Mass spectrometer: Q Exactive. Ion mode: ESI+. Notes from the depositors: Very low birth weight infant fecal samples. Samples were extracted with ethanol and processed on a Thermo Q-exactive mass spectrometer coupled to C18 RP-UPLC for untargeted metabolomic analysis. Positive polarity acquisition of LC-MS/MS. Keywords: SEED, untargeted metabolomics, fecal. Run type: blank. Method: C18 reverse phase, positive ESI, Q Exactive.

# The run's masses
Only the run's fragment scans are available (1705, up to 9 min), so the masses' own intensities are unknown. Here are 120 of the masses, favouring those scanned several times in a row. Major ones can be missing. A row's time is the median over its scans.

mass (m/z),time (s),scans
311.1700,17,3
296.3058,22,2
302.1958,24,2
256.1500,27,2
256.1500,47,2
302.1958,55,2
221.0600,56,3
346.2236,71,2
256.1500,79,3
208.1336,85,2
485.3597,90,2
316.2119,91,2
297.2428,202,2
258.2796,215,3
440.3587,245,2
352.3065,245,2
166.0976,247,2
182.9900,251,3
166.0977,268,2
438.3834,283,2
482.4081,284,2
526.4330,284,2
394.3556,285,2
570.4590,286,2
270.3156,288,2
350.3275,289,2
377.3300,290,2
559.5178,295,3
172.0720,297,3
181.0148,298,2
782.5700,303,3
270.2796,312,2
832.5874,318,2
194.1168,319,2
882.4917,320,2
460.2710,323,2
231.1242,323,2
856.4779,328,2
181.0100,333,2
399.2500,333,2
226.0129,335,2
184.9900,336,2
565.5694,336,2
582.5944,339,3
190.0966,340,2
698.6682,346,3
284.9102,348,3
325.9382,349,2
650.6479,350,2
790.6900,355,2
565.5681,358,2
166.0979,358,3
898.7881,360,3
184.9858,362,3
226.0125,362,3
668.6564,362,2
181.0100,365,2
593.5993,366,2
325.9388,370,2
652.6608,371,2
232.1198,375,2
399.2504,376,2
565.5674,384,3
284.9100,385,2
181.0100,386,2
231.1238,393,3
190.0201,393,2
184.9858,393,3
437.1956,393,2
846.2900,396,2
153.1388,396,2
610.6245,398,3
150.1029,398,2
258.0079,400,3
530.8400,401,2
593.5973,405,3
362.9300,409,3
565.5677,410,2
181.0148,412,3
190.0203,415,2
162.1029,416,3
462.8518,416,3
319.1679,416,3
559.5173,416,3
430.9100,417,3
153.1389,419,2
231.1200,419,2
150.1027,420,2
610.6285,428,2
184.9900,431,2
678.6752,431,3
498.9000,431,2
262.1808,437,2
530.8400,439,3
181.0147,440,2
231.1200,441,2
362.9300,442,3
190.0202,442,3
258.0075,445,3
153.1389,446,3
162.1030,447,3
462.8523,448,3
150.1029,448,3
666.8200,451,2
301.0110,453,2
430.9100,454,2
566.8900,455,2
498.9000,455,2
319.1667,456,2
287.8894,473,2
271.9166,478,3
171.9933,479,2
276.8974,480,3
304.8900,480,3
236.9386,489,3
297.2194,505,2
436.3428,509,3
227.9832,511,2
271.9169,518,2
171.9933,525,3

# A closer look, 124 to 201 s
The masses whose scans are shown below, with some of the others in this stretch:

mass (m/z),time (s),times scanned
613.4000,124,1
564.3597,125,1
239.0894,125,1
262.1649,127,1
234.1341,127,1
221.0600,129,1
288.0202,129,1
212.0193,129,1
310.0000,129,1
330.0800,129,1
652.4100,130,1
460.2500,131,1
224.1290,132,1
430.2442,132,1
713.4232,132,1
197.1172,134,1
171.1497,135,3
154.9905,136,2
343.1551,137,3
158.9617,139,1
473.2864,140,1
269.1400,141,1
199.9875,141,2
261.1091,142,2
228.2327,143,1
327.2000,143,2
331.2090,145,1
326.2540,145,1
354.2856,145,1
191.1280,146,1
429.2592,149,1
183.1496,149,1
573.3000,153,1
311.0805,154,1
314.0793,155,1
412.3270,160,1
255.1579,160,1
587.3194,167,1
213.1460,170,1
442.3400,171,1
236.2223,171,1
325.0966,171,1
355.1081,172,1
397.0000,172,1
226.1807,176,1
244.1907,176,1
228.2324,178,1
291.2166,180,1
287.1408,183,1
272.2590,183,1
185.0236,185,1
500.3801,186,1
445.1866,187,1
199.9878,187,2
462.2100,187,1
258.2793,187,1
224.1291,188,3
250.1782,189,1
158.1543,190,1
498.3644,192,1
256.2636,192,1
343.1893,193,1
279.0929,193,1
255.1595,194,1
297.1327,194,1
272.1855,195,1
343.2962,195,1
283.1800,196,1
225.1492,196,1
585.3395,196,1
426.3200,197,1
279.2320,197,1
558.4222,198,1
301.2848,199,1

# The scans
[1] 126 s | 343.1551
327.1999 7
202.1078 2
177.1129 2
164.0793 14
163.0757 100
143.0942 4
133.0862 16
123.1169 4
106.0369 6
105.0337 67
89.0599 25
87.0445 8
[M+H]+ of C20H22O5; best candidate, uncertain: Di(propylene glycol) dibenzoate, CC(COCC(C)OC(=O)c1ccccc1)OC(=O)c1ccccc1. Confidence 0.59. Class: Benzene and substituted derivatives.
Ranked candidates for C20H22O5 [M+H]+:
59% Di(propylene glycol) dibenzoate, CC(COCC(C)OC(=O)c1ccccc1)OC(=O)c1ccccc1
11% 2-(2-benzoyloxypropoxy)propyl benzoate, CC(COC(=O)c1ccccc1)OCC(C)OC(=O)c1ccccc1
10% 3-(3-benzoyloxypropoxy)propyl benzoate, O=C(OCCCOCCCOC(=O)c1ccccc1)c1ccccc1
9% 2-(1-benzoyloxypropan-2-yloxy)propyl benzoate, CC(COC(=O)c1ccccc1)OC(C)COC(=O)c1ccccc1
11% other
Peak formulas, by exact mass:
87.0445 C4H7O2+
105.0337 C7H5O+
163.0757 C10H11O2+

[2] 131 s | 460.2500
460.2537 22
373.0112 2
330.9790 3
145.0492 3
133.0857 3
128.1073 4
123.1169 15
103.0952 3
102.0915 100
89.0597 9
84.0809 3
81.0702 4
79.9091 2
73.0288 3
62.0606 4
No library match. Formula candidates: C29H34NO4+ 0.34. Fragments with one fitting formula: 123.1169 C9H15+, 89.0597 C4H9O2+.

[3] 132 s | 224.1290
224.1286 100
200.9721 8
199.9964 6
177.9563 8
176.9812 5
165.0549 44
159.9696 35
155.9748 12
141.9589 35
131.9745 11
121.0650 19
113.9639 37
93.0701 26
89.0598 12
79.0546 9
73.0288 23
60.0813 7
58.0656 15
Ion formula probably C12H18NO3+.

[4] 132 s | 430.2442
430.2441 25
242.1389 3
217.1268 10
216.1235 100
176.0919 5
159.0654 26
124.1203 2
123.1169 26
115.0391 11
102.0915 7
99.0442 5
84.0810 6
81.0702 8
Likely COC(=O)CCC(=O)OCCN1C(C)(C)CC(OC(=O)CCC(=O)OC)CC1(C)C (C21H35NO8, [M+H]+). Confidence 0.78. Class: Carboxylic acids and derivatives.
Ranked candidates for C21H35NO8 [M+H]+:
78% COC(=O)CCC(=O)OCCN1C(C)(C)CC(OC(=O)CCC(=O)OC)CC1(C)C
22% other
Peak formulas, by exact mass:
81.0702 C6H9+
84.0810 C5H10N+ tetrahydropyridinium (piperidine type)
99.0442 C5H7O2+
102.0915 C5H12NO+
115.0391 C5H7O3+ (piece *C(=O)CCC(=O)OC)
123.1169 C9H15+
159.0654 C7H11O4+ (piece *CCOC(=O)CCC(=O)OC)
176.0919 C7H14NO4+
216.1235 C10H18NO4+
430.2441 C21H36NO8+ (precursor)

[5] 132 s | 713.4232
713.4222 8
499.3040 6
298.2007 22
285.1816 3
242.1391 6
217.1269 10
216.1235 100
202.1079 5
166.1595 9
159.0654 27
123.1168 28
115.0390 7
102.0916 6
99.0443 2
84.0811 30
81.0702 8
Ion formula probably C36H61N2O12+. Confidence 0.67.
Peak formulas, by exact mass:
81.0702 C6H9+
84.0811 C5H10N+
102.0916 C5H12NO+
115.0390 C5H7O3+
123.1168 C9H15+
159.0654 C7H11O4+
166.1595 C11H20N+
202.1079 C9H16NO4+
216.1235 C10H18NO4+
242.1391 C12H20NO4+
298.2007 C16H28NO4+
499.3040 C25H43N2O8+
713.4222 C36H61N2O12+ (precursor)

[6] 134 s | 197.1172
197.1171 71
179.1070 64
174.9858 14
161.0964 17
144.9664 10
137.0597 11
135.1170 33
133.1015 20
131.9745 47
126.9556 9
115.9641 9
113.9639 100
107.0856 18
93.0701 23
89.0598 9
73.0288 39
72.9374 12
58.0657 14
Ion formula C11H17O3+; adduct and structure open. Confidence 1.00.
Peak formulas, by exact mass:
73.0288 C3H5O2+
93.0701 C7H9+
107.0856 C8H11+ loss of C3H6O3
133.1015 C10H13+ loss of CH2O2 + H2O
135.1170 C10H15+ loss of CH2O3
137.0597 C8H9O2+ loss of C3H8O
161.0964 C11H13O+ loss of 2 H2O
179.1070 C11H15O2+ loss of H2O
197.1171 C11H17O3+ (precursor)

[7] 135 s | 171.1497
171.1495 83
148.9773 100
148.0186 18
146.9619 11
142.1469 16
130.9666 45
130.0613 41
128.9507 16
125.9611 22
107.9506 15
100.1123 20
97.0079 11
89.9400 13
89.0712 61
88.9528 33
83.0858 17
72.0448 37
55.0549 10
Ion C9H19N2O+, likely [M+H]+ of C9H18N2O; structure open. Much of the strong signal is not assigned to this ion.

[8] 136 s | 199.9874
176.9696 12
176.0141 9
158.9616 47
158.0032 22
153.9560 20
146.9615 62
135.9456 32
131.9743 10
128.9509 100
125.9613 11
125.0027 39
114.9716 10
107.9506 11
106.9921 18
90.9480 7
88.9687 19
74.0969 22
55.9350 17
Likely iron adduct ion: FeC5H8N2O3+. Confidence 0.95.

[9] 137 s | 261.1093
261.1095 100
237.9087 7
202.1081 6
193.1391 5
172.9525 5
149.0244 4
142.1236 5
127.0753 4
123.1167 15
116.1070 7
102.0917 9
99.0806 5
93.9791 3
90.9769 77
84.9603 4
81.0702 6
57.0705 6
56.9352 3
Ion formula probably C13H18NaO4+. This ion alone may not settle the call.

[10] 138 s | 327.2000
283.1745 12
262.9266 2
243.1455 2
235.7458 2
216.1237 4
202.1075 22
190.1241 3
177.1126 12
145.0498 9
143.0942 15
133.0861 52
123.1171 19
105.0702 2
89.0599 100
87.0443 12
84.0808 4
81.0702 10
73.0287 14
Likely heptaethylene glycol, OCCOCCOCCOCCOCCOCCOCCO (C14H30O8, [M+H]+). Confidence 0.81. Class: Organooxygen compounds.
Ranked candidates for C14H30O8 [M+H]+:
81% heptaethylene glycol, OCCOCCOCCOCCOCCOCCOCCO
19% other
Peak formulas, by exact mass:
73.0287 C3H5O2+
81.0702 C6H9+
87.0443 C4H7O2+
89.0599 C4H9O2+ (piece *CCOCCO)
123.1171 C9H15+
133.0861 C6H13O3+ (piece *CCOCCOCCO)
145.0498 C6H9O4+
177.1126 C8H17O4+ (piece *CCOCCOCCOCCO)
283.1745 C12H27O7+ loss of C2H4O

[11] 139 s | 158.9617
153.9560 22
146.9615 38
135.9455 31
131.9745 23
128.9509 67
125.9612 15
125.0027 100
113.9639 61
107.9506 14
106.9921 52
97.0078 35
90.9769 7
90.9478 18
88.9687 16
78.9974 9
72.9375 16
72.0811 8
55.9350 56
Likely salt cluster ion. Confidence 0.80.

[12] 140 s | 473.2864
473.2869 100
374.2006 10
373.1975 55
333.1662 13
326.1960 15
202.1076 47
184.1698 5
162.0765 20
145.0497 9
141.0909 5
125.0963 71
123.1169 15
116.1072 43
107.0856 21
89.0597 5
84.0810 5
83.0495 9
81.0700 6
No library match. Formula candidates: C23H41N2O8+ 0.20. Fragments with one fitting formula: 123.1169 C9H15+, 107.0856 C8H11+, 89.0597 C4H9O2+, 84.0810 C5H10N+, 81.0700 C6H9+.

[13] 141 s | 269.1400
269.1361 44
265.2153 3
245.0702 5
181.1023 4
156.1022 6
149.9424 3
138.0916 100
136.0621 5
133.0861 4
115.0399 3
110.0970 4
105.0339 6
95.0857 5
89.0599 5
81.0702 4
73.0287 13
Ion formula probably C14H21O5+. A better scan would help confirm this. Much of the strong signal is not assigned to this ion.

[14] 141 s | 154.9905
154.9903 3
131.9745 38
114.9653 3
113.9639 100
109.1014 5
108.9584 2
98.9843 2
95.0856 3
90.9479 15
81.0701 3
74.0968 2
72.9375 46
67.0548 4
Likely inorganic or metal-containing ion. Confidence 0.80.

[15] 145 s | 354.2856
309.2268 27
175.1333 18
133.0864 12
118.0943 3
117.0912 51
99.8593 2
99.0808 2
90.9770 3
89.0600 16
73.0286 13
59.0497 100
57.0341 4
Ion C17H40NO6+, likely [M+NH4]+ of C17H36O6; structure open. Confidence 0.95. Class: Organooxygen compounds.
Ranked candidates for C17H36O6 [M+NH4]+:
46% CCOCC(C)OCC(C)OCC(C)OCC(C)OCC(C)O
29% CCOC(C)COC(C)COC(C)COC(C)COC(C)CO
25% other
Peak formulas, by exact mass:
57.0341 C3H5O+
59.0497 C3H7O+
73.0286 C3H5O2+
89.0600 C4H9O2+
117.0912 C6H13O2+
133.0864 C6H13O3+
175.1333 C9H19O3+
309.2268 C15H33O6+ loss of C2H7N

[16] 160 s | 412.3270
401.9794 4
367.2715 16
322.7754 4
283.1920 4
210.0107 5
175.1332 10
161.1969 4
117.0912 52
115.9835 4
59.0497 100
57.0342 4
Ion C20H46NO7+, likely [M+NH4]+ of C20H42O7; structure open. Confidence 0.96. Class: Organooxygen compounds.
Ranked candidates for C20H42O7 [M+NH4]+:
24% CCOC(C)COC(C)COC(C)COC(C)COC(C)COC(C)CO
20% CCOCC(C)OCC(C)OCC(C)OCC(C)OCC(C)OCC(C)O
56% other
Peak formulas, by exact mass:
57.0342 C3H5O+
59.0497 C3H7O+
117.0912 C6H13O2+
175.1332 C9H19O3+
367.2715 C18H39O7+ loss of C2H7N

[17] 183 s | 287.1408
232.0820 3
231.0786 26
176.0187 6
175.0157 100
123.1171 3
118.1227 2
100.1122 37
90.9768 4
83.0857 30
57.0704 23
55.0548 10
Ion C14H24O4P+, likely [M+H]+ of C14H23O4P; structure open. Confidence 0.94.
Peak formulas, by exact mass:
55.0548 C4H7+
57.0704 C4H9+
83.0857 C6H11+
175.0157 C6H8O4P+
231.0786 C10H16O4P+ loss of C4H8

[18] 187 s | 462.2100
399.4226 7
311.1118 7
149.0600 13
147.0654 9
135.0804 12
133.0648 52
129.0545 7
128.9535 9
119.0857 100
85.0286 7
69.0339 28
Ion C24H32NO8+, likely [M+NH4]+ of C24H28O8; structure open. Confidence 0.96.
Peak formulas, by exact mass:
69.0339 C4H5O+
85.0286 C4H5O2+
119.0857 C9H11+
129.0545 C6H9O3+
133.0648 C9H9O+
135.0804 C9H11O+
147.0654 C6H11O4+
149.0600 C9H9O2+
311.1118 C15H19O7+

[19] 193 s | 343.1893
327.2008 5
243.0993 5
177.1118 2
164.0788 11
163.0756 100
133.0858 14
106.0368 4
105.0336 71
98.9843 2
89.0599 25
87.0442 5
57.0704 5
Ion formula probably C16H27N2O6+. A better scan would help confirm this. Confidence 0.80.
Peak formulas, by exact mass:
57.0704 C4H9+
87.0442 C4H7O2+
89.0599 C4H9O2+
105.0336 C7H5O+
133.0858 C6H13O3+
163.0756 C10H11O2+
243.0993 C10H15N2O5+

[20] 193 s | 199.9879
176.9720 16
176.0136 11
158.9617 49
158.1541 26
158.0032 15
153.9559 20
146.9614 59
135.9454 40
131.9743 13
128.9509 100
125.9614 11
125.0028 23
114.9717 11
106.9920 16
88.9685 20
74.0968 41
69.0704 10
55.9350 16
Likely iron adduct ion: FeC5H8N2O3+. Confidence 0.93.

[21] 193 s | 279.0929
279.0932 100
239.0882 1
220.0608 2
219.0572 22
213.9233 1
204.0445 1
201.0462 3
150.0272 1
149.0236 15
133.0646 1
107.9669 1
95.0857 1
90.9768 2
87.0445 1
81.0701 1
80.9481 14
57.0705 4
Ion formula C18H16OP+; adduct and structure open.

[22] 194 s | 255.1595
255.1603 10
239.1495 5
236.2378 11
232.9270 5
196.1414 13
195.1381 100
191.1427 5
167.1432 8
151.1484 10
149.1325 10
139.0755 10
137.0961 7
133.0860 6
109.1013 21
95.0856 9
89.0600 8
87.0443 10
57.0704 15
Ion C14H23O4+, likely [M+H]+ of C14H22O4; structure open. Confidence 0.86.
Peak formulas, by exact mass:
57.0704 C4H9+
87.0443 C4H7O2+
95.0856 C7H11+
109.1013 C8H13+
137.0961 C9H13O+
139.0755 C8H11O2+
149.1325 C11H17+
151.1484 C11H19+
167.1432 C11H19O+ loss of C3H4O3
191.1427 C13H19O+ loss of CH2O2 + H2O
195.1381 C12H19O2+ loss of C2H4O2
255.1603 C14H23O4+ (precursor)

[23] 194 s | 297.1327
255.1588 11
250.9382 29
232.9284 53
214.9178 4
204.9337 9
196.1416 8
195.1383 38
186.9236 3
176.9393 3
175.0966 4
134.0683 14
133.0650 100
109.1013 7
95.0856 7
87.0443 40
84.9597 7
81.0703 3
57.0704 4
Ion C15H21O6+, likely [M+H]+ of C15H20O6; structure open. A better scan would help confirm this. Confidence 0.80.
Peak formulas, by exact mass:
87.0443 C4H7O2+
95.0856 C7H11+
109.1013 C8H13+
133.0650 C9H9O+
175.0966 C8H15O4+
195.1383 C12H19O2+

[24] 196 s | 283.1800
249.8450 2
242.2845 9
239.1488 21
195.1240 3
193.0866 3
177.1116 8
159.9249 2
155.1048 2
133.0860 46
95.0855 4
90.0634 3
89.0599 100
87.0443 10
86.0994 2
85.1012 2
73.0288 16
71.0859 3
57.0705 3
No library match. No confident formula. Fragments with one fitting formula: 89.0599 C4H9O2+, 73.0288 C3H5O2+.

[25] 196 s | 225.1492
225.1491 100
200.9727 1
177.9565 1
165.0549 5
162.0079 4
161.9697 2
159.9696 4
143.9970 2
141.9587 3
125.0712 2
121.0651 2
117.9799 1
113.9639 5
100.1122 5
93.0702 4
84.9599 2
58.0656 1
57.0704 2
Ion formula C13H21O3+; adduct and structure open. A better scan would help confirm this.

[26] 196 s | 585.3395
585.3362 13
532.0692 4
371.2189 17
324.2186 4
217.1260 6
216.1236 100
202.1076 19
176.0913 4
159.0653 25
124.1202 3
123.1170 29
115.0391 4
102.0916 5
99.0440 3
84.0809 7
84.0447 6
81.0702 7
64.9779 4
Ion formula probably C29H49N2O10+. Confidence 0.58.
Peak formulas, by exact mass:
81.0702 C6H9+
84.0447 C4H6NO+
84.0809 C5H10N+
102.0916 C5H12NO+
123.1170 C9H15+
159.0653 C7H11O4+
202.1076 C9H16NO4+
216.1236 C10H18NO4+
371.2189 C18H31N2O6+
585.3362 C29H49N2O10+ (precursor)

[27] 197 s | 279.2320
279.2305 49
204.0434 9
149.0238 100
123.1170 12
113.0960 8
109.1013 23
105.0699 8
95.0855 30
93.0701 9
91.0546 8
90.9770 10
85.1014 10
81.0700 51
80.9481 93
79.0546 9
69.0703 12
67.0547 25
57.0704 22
Ion formula C18H31O2+; adduct and structure open.

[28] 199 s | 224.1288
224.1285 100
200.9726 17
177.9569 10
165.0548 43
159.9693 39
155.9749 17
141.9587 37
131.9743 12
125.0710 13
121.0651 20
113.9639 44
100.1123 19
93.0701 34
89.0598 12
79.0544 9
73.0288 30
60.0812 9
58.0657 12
Ion formula probably C12H18NO3+.

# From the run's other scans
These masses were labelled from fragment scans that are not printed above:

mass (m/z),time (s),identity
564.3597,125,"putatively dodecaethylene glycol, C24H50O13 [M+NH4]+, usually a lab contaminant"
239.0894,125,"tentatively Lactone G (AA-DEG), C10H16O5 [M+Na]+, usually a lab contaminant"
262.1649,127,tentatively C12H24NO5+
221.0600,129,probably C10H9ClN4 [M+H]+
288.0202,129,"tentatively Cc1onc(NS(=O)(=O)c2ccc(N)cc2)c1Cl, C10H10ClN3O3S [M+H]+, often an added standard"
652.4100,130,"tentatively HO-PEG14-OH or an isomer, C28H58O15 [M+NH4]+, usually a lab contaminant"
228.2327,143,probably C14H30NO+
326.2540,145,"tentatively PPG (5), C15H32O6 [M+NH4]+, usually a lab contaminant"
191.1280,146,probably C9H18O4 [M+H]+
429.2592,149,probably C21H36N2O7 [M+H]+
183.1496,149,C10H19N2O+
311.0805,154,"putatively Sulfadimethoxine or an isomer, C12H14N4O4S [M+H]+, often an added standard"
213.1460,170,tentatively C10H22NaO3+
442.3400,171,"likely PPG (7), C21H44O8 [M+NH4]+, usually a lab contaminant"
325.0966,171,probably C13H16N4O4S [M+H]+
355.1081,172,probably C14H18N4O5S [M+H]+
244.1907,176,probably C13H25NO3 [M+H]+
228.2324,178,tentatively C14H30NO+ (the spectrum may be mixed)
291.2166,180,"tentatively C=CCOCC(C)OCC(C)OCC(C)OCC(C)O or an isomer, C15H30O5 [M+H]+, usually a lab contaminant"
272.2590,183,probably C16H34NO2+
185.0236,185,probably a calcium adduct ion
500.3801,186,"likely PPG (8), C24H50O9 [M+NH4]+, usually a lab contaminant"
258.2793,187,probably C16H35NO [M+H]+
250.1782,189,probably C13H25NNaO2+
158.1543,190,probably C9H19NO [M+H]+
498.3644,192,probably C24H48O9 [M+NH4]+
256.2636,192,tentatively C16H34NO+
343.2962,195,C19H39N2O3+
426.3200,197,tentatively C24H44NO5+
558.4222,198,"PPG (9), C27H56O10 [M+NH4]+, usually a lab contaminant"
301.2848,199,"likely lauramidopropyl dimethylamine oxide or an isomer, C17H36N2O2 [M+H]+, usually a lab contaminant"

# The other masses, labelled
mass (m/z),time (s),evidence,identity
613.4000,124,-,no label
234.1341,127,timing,"probably [M+NH4]+ of the molecule that gives 239.0894 (tentatively Lactone G (AA-DEG)), usually a lab contaminant"
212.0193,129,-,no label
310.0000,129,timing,"probably [M+Na]+ of the molecule that gives 288.0202 (tentatively Cc1onc(NS(=O)(=O)c2ccc(N)cc2)c1Cl), often an added standard"
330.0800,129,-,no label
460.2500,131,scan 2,no label
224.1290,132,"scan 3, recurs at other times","tentatively C12H18NO3+ (perhaps background, or a peak's tail)"
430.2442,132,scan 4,"likely COC(=O)CCC(=O)OCCN1C(C)(C)CC(OC(=O)CCC(=O)OC)CC1(C)C, C21H35NO8 [M+H]+, usually a lab contaminant"
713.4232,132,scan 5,tentatively C36H61N2O12+
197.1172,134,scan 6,C11H17O3+
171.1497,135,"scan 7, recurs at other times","probably C9H18N2O [M+H]+ (the spectrum may be mixed) (perhaps background, or a peak's tail)"
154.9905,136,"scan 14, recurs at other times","probably an inorganic or metal-containing ion (perhaps background, or a peak's tail)"
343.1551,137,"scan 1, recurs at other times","tentatively Di(propylene glycol) dibenzoate, C20H22O5 [M+H]+, usually a lab contaminant (perhaps background, or a peak's tail)"
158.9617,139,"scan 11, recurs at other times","probably a salt cluster ion (perhaps background, or a peak's tail)"
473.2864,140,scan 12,no label
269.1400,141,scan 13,tentatively C14H21O5+ (the spectrum may be mixed)
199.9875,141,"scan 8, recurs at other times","probably an iron adduct ion (perhaps background, or a peak's tail)"
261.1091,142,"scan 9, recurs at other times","tentatively C13H18NaO4+ (perhaps background, or a peak's tail)"
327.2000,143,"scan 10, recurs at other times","likely heptaethylene glycol, C14H30O8 [M+H]+, usually a lab contaminant (perhaps background, or a peak's tail)"
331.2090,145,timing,"probably [M+Na]+ of the molecule that gives 326.2540 (tentatively PPG (5)), usually a lab contaminant"
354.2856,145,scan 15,probably C17H36O6 [M+NH4]+
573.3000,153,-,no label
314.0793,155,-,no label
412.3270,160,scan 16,probably C20H42O7 [M+NH4]+
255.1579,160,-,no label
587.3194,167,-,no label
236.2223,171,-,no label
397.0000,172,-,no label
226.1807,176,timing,probably [M+H-H2O]+ of the molecule that gives 244.1907 (C13H25NO3)
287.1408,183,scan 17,probably C14H23O4P [M+H]+
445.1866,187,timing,probably [M+H]+ of the molecule that gives 462.2100 (C24H28O8)
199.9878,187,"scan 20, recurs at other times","probably an iron adduct ion (perhaps background, or a peak's tail)"
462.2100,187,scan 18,probably C24H28O8 [M+NH4]+
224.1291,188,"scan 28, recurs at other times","tentatively C12H18NO3+ (perhaps background, or a peak's tail)"
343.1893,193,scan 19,tentatively C16H27N2O6+
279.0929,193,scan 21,probably C18H16OP+
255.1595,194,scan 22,probably C14H22O4 [M+H]+
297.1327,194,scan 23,probably C15H20O6 [M+H]+
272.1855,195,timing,probably [M+NH4]+ of the molecule that gives 255.1595 (C14H22O4)
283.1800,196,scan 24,no label
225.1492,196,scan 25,probably C13H21O3+
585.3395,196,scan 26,tentatively C29H49N2O10+
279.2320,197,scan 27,probably C18H31O2+

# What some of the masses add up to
- At 125 s, 2 masses probably come from one molecule, tentatively Lactone G (AA-DEG) (C10H16O5), usually a lab contaminant: 239.0894 [M+Na]+ and 234.1341 [M+NH4]+.
- At 129 s, 2 masses probably come from one molecule, tentatively Cc1onc(NS(=O)(=O)c2ccc(N)cc2)c1Cl (C10H10ClN3O3S), often an added standard: 288.0202 [M+H]+ and 310.0000 [M+Na]+.
- At 145 s, 2 masses probably come from one molecule, tentatively PPG (5) (C15H32O6), usually a lab contaminant: 326.2540 [M+NH4]+ and 331.2090 [M+Na]+.
- At 176 s, 2 masses probably come from one molecule, C13H25NO3: 244.1907 [M+H]+ and 226.1807 [M+H-H2O]+.
- At 187 s, 2 masses probably come from one molecule, C24H28O8: 462.2100 [M+NH4]+ and 445.1866 [M+H]+.
- At 194 s, 2 masses probably come from one molecule, C14H22O4: 255.1595 [M+H]+ and 272.1855 [M+NH4]+.